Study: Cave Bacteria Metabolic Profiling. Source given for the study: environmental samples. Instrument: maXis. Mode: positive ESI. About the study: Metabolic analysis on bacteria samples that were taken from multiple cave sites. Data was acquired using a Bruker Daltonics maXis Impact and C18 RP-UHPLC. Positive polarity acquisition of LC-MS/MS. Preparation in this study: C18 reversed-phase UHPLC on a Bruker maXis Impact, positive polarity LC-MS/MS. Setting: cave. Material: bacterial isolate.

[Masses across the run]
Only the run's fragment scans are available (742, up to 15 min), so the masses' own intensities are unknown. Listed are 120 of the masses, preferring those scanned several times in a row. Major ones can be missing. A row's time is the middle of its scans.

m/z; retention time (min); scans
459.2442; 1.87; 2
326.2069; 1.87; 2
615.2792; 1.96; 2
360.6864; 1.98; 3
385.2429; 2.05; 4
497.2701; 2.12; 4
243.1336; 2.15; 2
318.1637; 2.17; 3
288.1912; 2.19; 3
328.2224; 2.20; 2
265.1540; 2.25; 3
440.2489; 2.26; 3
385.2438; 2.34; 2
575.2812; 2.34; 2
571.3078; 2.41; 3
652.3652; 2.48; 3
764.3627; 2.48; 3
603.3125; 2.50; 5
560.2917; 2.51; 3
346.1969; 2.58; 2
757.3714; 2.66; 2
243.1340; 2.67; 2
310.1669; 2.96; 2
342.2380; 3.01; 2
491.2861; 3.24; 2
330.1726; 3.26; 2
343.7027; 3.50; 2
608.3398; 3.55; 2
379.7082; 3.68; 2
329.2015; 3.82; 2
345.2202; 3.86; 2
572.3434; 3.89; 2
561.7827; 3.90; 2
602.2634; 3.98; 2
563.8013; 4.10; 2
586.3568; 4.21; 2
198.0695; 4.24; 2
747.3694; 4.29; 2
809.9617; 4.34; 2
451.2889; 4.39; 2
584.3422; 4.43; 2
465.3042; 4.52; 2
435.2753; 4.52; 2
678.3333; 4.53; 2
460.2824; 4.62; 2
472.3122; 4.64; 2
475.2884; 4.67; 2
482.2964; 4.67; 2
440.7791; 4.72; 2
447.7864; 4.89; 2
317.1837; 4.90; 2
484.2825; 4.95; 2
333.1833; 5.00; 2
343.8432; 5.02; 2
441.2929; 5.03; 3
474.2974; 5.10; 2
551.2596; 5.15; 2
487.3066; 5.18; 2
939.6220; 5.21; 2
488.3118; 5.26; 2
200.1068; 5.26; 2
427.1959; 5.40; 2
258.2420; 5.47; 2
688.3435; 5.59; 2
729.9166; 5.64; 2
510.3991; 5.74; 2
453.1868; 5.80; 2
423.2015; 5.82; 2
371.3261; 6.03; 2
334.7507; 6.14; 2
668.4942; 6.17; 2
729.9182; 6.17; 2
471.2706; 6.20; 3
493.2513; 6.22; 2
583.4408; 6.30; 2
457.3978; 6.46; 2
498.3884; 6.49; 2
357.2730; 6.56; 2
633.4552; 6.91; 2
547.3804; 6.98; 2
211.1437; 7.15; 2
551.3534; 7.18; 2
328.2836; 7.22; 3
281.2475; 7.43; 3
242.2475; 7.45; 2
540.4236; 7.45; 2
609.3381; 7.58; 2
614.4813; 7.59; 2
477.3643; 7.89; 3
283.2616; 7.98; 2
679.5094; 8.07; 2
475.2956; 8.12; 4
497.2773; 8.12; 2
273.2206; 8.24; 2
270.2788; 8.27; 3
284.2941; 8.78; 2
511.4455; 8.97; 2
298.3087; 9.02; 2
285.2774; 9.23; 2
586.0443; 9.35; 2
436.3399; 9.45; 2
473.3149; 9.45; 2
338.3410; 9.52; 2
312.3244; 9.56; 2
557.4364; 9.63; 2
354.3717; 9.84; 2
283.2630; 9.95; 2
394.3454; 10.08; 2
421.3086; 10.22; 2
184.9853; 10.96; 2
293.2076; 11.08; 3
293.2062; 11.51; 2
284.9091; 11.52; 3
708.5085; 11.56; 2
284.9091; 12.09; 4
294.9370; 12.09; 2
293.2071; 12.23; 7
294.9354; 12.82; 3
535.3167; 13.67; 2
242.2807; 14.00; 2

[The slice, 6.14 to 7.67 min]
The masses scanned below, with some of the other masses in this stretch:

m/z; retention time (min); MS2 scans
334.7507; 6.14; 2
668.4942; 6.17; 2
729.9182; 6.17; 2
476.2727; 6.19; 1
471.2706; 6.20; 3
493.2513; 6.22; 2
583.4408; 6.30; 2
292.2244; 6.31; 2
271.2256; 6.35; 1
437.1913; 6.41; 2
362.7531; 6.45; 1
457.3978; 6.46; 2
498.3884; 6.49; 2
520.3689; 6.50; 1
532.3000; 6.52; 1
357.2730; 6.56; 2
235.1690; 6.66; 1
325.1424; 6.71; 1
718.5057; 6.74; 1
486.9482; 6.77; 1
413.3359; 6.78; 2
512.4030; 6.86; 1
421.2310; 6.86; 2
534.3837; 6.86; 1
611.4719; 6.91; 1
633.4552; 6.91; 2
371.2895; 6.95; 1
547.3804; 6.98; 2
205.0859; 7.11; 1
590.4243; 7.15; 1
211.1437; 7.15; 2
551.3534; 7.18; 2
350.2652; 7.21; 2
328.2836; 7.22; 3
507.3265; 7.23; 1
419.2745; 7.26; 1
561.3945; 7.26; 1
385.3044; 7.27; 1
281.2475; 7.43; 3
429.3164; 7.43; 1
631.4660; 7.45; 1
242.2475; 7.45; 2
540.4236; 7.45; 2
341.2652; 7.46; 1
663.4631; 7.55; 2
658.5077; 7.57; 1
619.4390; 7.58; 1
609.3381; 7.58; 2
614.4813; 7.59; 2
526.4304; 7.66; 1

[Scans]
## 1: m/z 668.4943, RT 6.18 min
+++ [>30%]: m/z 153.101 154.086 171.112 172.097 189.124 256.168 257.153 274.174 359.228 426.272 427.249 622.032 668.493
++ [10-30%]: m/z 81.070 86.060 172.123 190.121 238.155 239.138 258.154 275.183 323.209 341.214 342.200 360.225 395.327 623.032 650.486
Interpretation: Likely formula C35H65N5O7 ([M+H]+, ion C35H66N5O7+).
Structure candidates for C35H65N5O7 [M+H]+, most likely first:
CCCCCCCCCCCCCCC(=O)NCCCC(=O)NCCCC(=O)NCCCC(=O)NCCCC(=O)NCCCC(=O)O (in silico) (0.13)
something else (0.87)
Peak assignments:
81.070 C6H9+
86.060 C4H8NO+
153.101 C8H13N2O+
154.086 C8H12NO2+
171.112 C8H15N2O2+
172.097 C8H14NO3+
189.124 C8H17N2O3+
238.155 C12H20N3O2+
274.174 C12H24N3O4+
341.214 C22H29O3+
359.228 C16H31N4O5+
426.272 C20H36N5O5+
427.249 C21H35N2O7+
650.486 C35H64N5O6+ (H2O lost)
668.493 C35H66N5O7+ (precursor)

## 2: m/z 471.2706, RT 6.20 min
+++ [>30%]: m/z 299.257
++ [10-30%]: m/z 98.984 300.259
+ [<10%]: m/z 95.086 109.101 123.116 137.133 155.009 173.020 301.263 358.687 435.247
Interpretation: [M+H]+ of LPG 15:0, C21H43O9P.
Peak assignments:
95.086 C7H11+
98.984 H4O4P+
137.133 C10H17+
155.009 C3H8O5P+
173.020 C3H10O6P+
299.257 C18H35O3+

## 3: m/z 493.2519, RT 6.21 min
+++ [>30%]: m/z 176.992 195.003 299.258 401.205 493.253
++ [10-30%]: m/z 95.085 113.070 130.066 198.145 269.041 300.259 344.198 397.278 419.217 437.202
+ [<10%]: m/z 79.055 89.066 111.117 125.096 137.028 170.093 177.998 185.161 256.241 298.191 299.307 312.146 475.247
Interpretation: Elutes with scan 2, and the two masses fit one molecule, C21H43O9P, as [M+H]+ there and [M+Na]+ here. Probably LPG 15:0, C21H43O9P, as [M+Na]+. This scan alone may not settle the call.
Peak assignments:
79.055 C6H7+
95.085 C7H11+
111.117 C8H15+
125.096 C8H13O+
176.992 C3H7NaO5P+
195.003 C3H9NaO6P+
299.258 C18H35O3+
475.247 C21H41NaO8P+ (H2O lost)
493.253 C21H43NaO9P+ (precursor)

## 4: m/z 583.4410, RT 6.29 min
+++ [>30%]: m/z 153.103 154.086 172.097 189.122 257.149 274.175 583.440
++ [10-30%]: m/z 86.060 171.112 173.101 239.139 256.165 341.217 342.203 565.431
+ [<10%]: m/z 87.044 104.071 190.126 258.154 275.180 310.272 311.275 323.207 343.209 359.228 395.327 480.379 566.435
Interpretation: Likely formula C31H58N4O6 ([M+H]+, ion C31H59N4O6+).
Structure candidates for C31H58N4O6 [M+H]+, most likely first:
CCCCCCCCCCCCCCC(=O)NCCCC(=O)NCCCC(=O)NCCCC(=O)NCCCC(=O)O (in silico) (0.12)
something else (0.88)
Peak assignments:
86.060 C4H8NO+
104.071 C4H10NO2+
153.103 C8H13N2O+
154.086 C8H12NO2+
171.112 C8H15N2O2+
172.097 C8H14NO3+
189.122 C8H17N2O3+
239.139 C12H19N2O3+
256.165 C12H22N3O3+
257.149 C12H21N2O4+
274.175 C12H24N3O4+
310.272 C19H36NO2+
323.207 C16H27N4O3+
341.217 C16H29N4O4+
342.203 C16H28N3O5+
343.209 C18H31O6+
359.228 C16H31N4O5+
480.379 C27H50N3O4+
565.431 C31H57N4O5+ (H2O lost)
583.440 C31H59N4O6+ (precursor)

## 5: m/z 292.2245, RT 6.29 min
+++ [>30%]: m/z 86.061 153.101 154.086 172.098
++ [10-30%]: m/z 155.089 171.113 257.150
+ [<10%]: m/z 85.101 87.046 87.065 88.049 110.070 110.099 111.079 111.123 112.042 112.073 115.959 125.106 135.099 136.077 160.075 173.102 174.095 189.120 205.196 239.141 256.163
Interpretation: Low-mass fragments fit 87.046 C4H7O2+, 86.061 C4H8NO+.

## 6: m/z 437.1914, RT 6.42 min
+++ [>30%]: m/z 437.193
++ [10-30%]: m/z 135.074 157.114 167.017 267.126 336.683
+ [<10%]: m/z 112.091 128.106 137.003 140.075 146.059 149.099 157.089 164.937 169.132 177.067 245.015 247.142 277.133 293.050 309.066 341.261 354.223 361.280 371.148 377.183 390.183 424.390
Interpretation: Tentative composition C24H30NaO6+. This ion alone may not settle the call.

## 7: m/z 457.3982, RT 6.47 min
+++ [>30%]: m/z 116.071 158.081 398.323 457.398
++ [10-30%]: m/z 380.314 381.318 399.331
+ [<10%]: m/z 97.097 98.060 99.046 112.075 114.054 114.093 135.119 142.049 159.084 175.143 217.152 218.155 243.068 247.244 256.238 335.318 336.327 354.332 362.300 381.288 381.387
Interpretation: Formula candidates: C26H53N2O4+, score 0.23. Losses from the precursor: C3H9N to 398.323. Low-mass fragments fit 116.071 C5H10NO2+.

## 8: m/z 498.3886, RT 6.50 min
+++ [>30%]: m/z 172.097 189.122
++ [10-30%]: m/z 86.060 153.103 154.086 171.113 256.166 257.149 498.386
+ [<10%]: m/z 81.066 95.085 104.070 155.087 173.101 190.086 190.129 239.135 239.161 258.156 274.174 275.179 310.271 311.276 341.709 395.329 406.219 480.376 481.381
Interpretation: Likely formula C27H51N3O5 ([M+H]+, ion C27H52N3O5+).
Peak assignments:
86.060 C4H8NO+
104.070 C4H10NO2+
153.103 C8H13N2O+
154.086 C8H12NO2+
171.113 C8H15N2O2+
172.097 C8H14NO3+
189.122 C8H17N2O3+
256.166 C12H22N3O3+
257.149 C12H21N2O4+
274.174 C12H24N3O4+
310.271 C19H36NO2+
395.329 C23H43N2O3+
480.376 C27H50N3O4+ (H2O lost)
498.386 C27H52N3O5+ (precursor)

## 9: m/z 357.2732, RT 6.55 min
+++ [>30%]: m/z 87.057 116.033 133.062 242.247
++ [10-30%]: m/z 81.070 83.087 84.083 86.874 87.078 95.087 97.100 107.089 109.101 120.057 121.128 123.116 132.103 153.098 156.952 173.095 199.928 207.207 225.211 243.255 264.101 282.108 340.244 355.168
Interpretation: Likely formula C19H36N2O4 ([M+H]+, ion C19H37N2O4+).
Structure candidates for C19H36N2O4 [M+H]+, most likely first:
4-amino-4-oxo-2-(pentadecanoylamino)butanoic acid, CCCCCCCCCCCCCCC(=O)NC(CC(N)=O)C(=O)O (in silico) (0.08)
something else (0.92)
Peak assignments:
81.070 C6H9+
83.087 C6H11+
84.083 C5H10N+
87.057 C3H7N2O+
95.087 C7H11+
97.100 C7H13+
109.101 C8H13+
116.033 C4H6NO3+
123.116 C9H15+
132.103 C6H14NO2+
133.062 C4H9N2O3+
173.095 C12H13O+
242.247 C15H32NO+

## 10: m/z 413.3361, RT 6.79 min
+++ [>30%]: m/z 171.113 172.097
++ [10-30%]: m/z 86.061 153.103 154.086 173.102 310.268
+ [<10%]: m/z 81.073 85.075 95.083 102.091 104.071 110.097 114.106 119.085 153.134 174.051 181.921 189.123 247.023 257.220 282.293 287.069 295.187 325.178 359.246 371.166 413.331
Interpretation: Likely formula C23H44N2O4 ([M+H]+, ion C23H45N2O4+).
Structure candidates for C23H44N2O4 [M+H]+, most likely first:
CCCCCCCCCCCCCCC(=O)NCCCC(=O)NCCCC(=O)O (in silico) (0.11)
something else (0.89)
Peak assignments:
85.075 C4H9N2+
86.061 C4H8NO+
102.091 C5H12NO+
104.071 C4H10NO2+
110.097 C7H12N+
119.085 C9H11+
153.103 C8H13N2O+
154.086 C8H12NO2+
171.113 C8H15N2O2+
172.097 C8H14NO3+
189.123 C8H17N2O3+
257.220 C14H29N2O2+

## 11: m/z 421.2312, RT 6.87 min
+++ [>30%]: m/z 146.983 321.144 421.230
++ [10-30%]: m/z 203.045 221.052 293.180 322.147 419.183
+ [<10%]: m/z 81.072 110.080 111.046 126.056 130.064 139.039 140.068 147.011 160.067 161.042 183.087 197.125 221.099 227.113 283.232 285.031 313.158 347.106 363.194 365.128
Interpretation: [M+Na]+ of C18H39O7P; best candidate, uncertain: Tri(butoxyethyl)phosphate, CCCCOCCOP(=O)(OCCOCCCC)OCCOCCCC.
Structure candidates for C18H39O7P [M+Na]+, most likely first:
Tri(butoxyethyl)phosphate, CCCCOCCOP(=O)(OCCOCCCC)OCCOCCCC (0.64)
something else (0.36)
Peak assignments:
81.072 C6H9+
111.046 C6H7O2+
139.039 C7H7O3+
321.144 C12H27NaO6P+
421.230 C18H39NaO7P+ (precursor)

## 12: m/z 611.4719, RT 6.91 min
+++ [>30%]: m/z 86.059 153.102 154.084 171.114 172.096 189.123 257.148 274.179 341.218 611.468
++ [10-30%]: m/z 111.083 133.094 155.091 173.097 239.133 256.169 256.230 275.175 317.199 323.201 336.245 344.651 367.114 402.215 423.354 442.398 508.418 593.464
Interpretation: Losses from the precursor: H2O to 593.464. Low-mass fragments fit 86.059 C4H8NO+.

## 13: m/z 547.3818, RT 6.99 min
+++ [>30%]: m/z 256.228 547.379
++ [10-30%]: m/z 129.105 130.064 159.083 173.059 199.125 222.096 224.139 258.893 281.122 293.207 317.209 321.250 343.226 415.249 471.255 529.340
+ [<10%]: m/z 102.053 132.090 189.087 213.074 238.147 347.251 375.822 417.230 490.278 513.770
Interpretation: Tentative composition C27H56NaO9+. This ion alone may not settle the call.

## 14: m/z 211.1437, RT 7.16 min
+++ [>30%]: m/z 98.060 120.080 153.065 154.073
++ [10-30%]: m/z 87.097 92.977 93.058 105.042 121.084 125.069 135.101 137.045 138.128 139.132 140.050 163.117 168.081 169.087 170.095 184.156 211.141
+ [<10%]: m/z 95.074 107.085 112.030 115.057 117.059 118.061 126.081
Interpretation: Tentative composition C11H19N2O2+.
Structure candidates for C11H18N2O2 [M+H]+, most likely first:
Cyclo(proline-leucine), CC(C)CC1NC(=O)C2CCCN2C1=O (0.10)
something else (0.90)
Peak assignments:
98.060 C5H8NO+
107.085 C8H11+
120.080 C8H10N+ (C3H9NO2 lost)
138.128 C9H16N+ (C2H3NO2 lost)
153.065 C7H9N2O2+ (C4H10 lost)

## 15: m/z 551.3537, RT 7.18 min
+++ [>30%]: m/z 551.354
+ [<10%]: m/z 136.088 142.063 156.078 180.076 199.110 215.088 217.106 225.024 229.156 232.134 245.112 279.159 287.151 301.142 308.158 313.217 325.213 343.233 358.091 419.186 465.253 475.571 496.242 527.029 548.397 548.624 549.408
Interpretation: Tentative composition C29H52NaO8+. This ion alone may not settle the call.

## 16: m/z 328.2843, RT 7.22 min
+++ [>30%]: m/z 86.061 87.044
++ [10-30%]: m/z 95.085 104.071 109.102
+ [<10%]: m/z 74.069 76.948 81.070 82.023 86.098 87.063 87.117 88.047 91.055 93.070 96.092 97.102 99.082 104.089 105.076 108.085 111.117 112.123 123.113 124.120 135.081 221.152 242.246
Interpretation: [M+H]+ of C19H37NO3; probably Margaroylglycine, CCCCCCCCCCCCCCCCC(=O)NCC(=O)O or a near isomer.
Peak assignments:
81.070 C6H9+
86.061 C4H8NO+
87.044 C4H7O2+
95.085 C7H11+
104.071 C4H10NO2+
109.102 C8H13+
111.117 C8H15+

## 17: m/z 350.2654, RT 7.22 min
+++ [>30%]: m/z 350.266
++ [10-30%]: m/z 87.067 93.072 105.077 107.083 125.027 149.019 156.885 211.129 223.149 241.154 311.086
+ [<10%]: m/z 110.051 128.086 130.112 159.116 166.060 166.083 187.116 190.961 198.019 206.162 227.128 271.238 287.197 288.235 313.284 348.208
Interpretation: Appears at about the same time as scan 16, and the two masses fit one molecule, C19H37NO3, as [M+H]+ there and [M+Na]+ here. The ion is then C19H37NNaO3+.

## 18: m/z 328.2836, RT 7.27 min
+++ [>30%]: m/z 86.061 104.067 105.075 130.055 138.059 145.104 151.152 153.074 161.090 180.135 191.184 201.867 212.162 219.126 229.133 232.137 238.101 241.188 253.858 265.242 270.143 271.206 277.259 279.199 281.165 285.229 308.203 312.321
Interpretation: Tentative composition C19H38NO3+.

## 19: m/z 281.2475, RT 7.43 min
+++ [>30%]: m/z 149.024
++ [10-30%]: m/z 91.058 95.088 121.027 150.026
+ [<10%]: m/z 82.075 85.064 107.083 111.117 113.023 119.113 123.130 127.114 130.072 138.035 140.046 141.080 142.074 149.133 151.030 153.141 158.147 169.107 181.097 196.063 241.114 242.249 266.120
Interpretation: Tentative composition C18H33O2+. This scan alone may not settle the call. Much of the strong signal is not assigned to this ion.

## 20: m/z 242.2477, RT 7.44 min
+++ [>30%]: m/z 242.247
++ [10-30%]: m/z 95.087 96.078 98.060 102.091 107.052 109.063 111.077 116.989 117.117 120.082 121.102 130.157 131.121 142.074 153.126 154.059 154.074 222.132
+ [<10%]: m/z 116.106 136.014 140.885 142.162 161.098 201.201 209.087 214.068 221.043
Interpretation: The ion is C15H32NO+. This scan alone may not settle the call.

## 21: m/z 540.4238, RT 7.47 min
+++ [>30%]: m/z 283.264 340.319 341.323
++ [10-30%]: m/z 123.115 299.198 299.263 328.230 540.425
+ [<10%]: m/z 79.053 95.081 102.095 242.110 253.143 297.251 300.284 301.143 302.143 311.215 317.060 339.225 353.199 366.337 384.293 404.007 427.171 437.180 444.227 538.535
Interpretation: Tentative composition C31H58NO6+. This scan alone may not settle the call.
Peak assignments:
79.053 C6H7+
253.143 C14H21O4+
283.264 C18H35O2+
340.319 C21H42NO2+
366.337 C23H44NO2+
540.425 C31H58NO6+ (precursor)

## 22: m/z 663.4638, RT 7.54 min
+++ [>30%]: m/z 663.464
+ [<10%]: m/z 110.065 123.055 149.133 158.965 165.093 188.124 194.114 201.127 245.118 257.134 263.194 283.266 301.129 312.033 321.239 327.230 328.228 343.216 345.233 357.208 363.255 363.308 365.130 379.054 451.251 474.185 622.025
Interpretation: Tentative composition C33H68NaO11+. This ion alone may not settle the call.

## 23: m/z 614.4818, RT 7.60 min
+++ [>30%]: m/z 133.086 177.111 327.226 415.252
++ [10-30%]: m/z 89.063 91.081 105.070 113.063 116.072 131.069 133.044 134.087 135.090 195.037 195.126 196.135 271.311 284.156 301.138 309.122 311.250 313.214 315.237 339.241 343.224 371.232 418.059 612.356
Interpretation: Tentative composition C31H68NO10+. This scan alone may not settle the call.
Peak assignments:
105.070 C8H9+
131.069 C6H11O3+
133.086 C6H13O3+
177.111 C8H17O4+
196.135 C11H18NO2+
313.214 C21H29O2+
339.241 C16H35O7+
371.232 C16H35O9+
415.252 C18H39O10+

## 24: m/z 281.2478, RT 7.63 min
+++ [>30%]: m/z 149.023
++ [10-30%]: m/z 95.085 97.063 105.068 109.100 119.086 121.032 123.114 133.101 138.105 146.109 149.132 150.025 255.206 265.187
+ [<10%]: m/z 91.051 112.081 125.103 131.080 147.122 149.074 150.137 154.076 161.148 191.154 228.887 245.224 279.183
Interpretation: Tentative composition C18H33O2+. Much of the strong signal is not assigned to this ion.

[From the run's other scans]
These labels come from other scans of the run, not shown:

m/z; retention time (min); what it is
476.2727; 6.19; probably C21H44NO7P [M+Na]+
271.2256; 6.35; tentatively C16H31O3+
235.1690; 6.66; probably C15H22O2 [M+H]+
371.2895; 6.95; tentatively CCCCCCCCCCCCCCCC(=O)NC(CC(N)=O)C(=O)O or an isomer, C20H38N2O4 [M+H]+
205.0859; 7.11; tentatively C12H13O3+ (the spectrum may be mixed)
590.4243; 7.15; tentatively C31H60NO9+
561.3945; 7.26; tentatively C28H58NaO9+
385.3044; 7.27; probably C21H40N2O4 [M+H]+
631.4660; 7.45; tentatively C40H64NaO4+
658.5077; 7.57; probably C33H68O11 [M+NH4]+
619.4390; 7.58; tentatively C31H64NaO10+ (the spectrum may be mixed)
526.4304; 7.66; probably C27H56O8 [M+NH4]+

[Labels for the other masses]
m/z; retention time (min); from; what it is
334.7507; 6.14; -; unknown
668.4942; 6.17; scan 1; probably C35H65N5O7 [M+H]+
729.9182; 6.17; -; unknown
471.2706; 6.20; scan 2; LPG 15:0, C21H43O9P [M+H]+
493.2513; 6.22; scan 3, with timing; probably [M+Na]+ of the molecule that gives 471.2706 (LPG 15:0)
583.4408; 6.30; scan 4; probably C31H58N4O6 [M+H]+
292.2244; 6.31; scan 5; unknown
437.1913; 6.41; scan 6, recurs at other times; tentatively C24H30NaO6+ (perhaps background, or a peak's tail)
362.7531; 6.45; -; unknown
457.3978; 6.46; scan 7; unknown
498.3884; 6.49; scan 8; probably C27H51N3O5 [M+H]+
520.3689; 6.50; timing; probably [M+Na]+ of the molecule that gives 498.3884 (C27H51N3O5)
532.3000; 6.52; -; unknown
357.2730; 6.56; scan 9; probably C19H36N2O4 [M+H]+
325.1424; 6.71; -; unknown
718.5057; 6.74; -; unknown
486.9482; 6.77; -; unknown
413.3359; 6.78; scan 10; probably C23H44N2O4 [M+H]+
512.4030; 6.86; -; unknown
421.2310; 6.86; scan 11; tentatively Tri(butoxyethyl)phosphate, C18H39O7P [M+Na]+, usually a lab contaminant
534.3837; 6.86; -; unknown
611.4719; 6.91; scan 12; unknown
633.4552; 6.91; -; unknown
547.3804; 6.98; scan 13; tentatively C27H56NaO9+
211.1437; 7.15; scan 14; tentatively C11H19N2O2+
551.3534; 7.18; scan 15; tentatively C29H52NaO8+
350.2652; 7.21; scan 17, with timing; probably [M+Na]+ of the molecule that gives 328.2836 (likely Margaroylglycine or an isomer)
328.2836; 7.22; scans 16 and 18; likely Margaroylglycine or an isomer, C19H37NO3 [M+H]+
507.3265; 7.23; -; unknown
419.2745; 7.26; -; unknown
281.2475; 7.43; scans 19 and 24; tentatively C18H33O2+ (the spectrum may be mixed)
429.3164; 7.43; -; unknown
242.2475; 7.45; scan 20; probably C15H32NO+
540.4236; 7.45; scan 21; tentatively C31H58NO6+
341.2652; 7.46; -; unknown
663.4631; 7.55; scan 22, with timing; probably [M+Na]+ of the molecule that gives 658.5077 (C33H68O11)
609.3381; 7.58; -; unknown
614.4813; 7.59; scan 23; tentatively C31H68NO10+

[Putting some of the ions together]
- At 6.20 min, 2 masses probably come from one molecule, LPG 15:0 (C21H43O9P): 471.2706 [M+H]+ and 493.2513 [M+Na]+.
- At 6.49 min, 2 masses probably come from one molecule, C27H51N3O5: 498.3884 [M+H]+ and 520.3689 [M+Na]+.
- At 7.22 min, 2 masses probably come from one molecule, likely Margaroylglycine or an isomer (C19H37NO3): 328.2836 [M+H]+ and 350.2652 [M+Na]+.
- At 7.57 min, 2 masses probably come from one molecule, C33H68O11: 658.5077 [M+NH4]+ and 663.4631 [M+Na]+.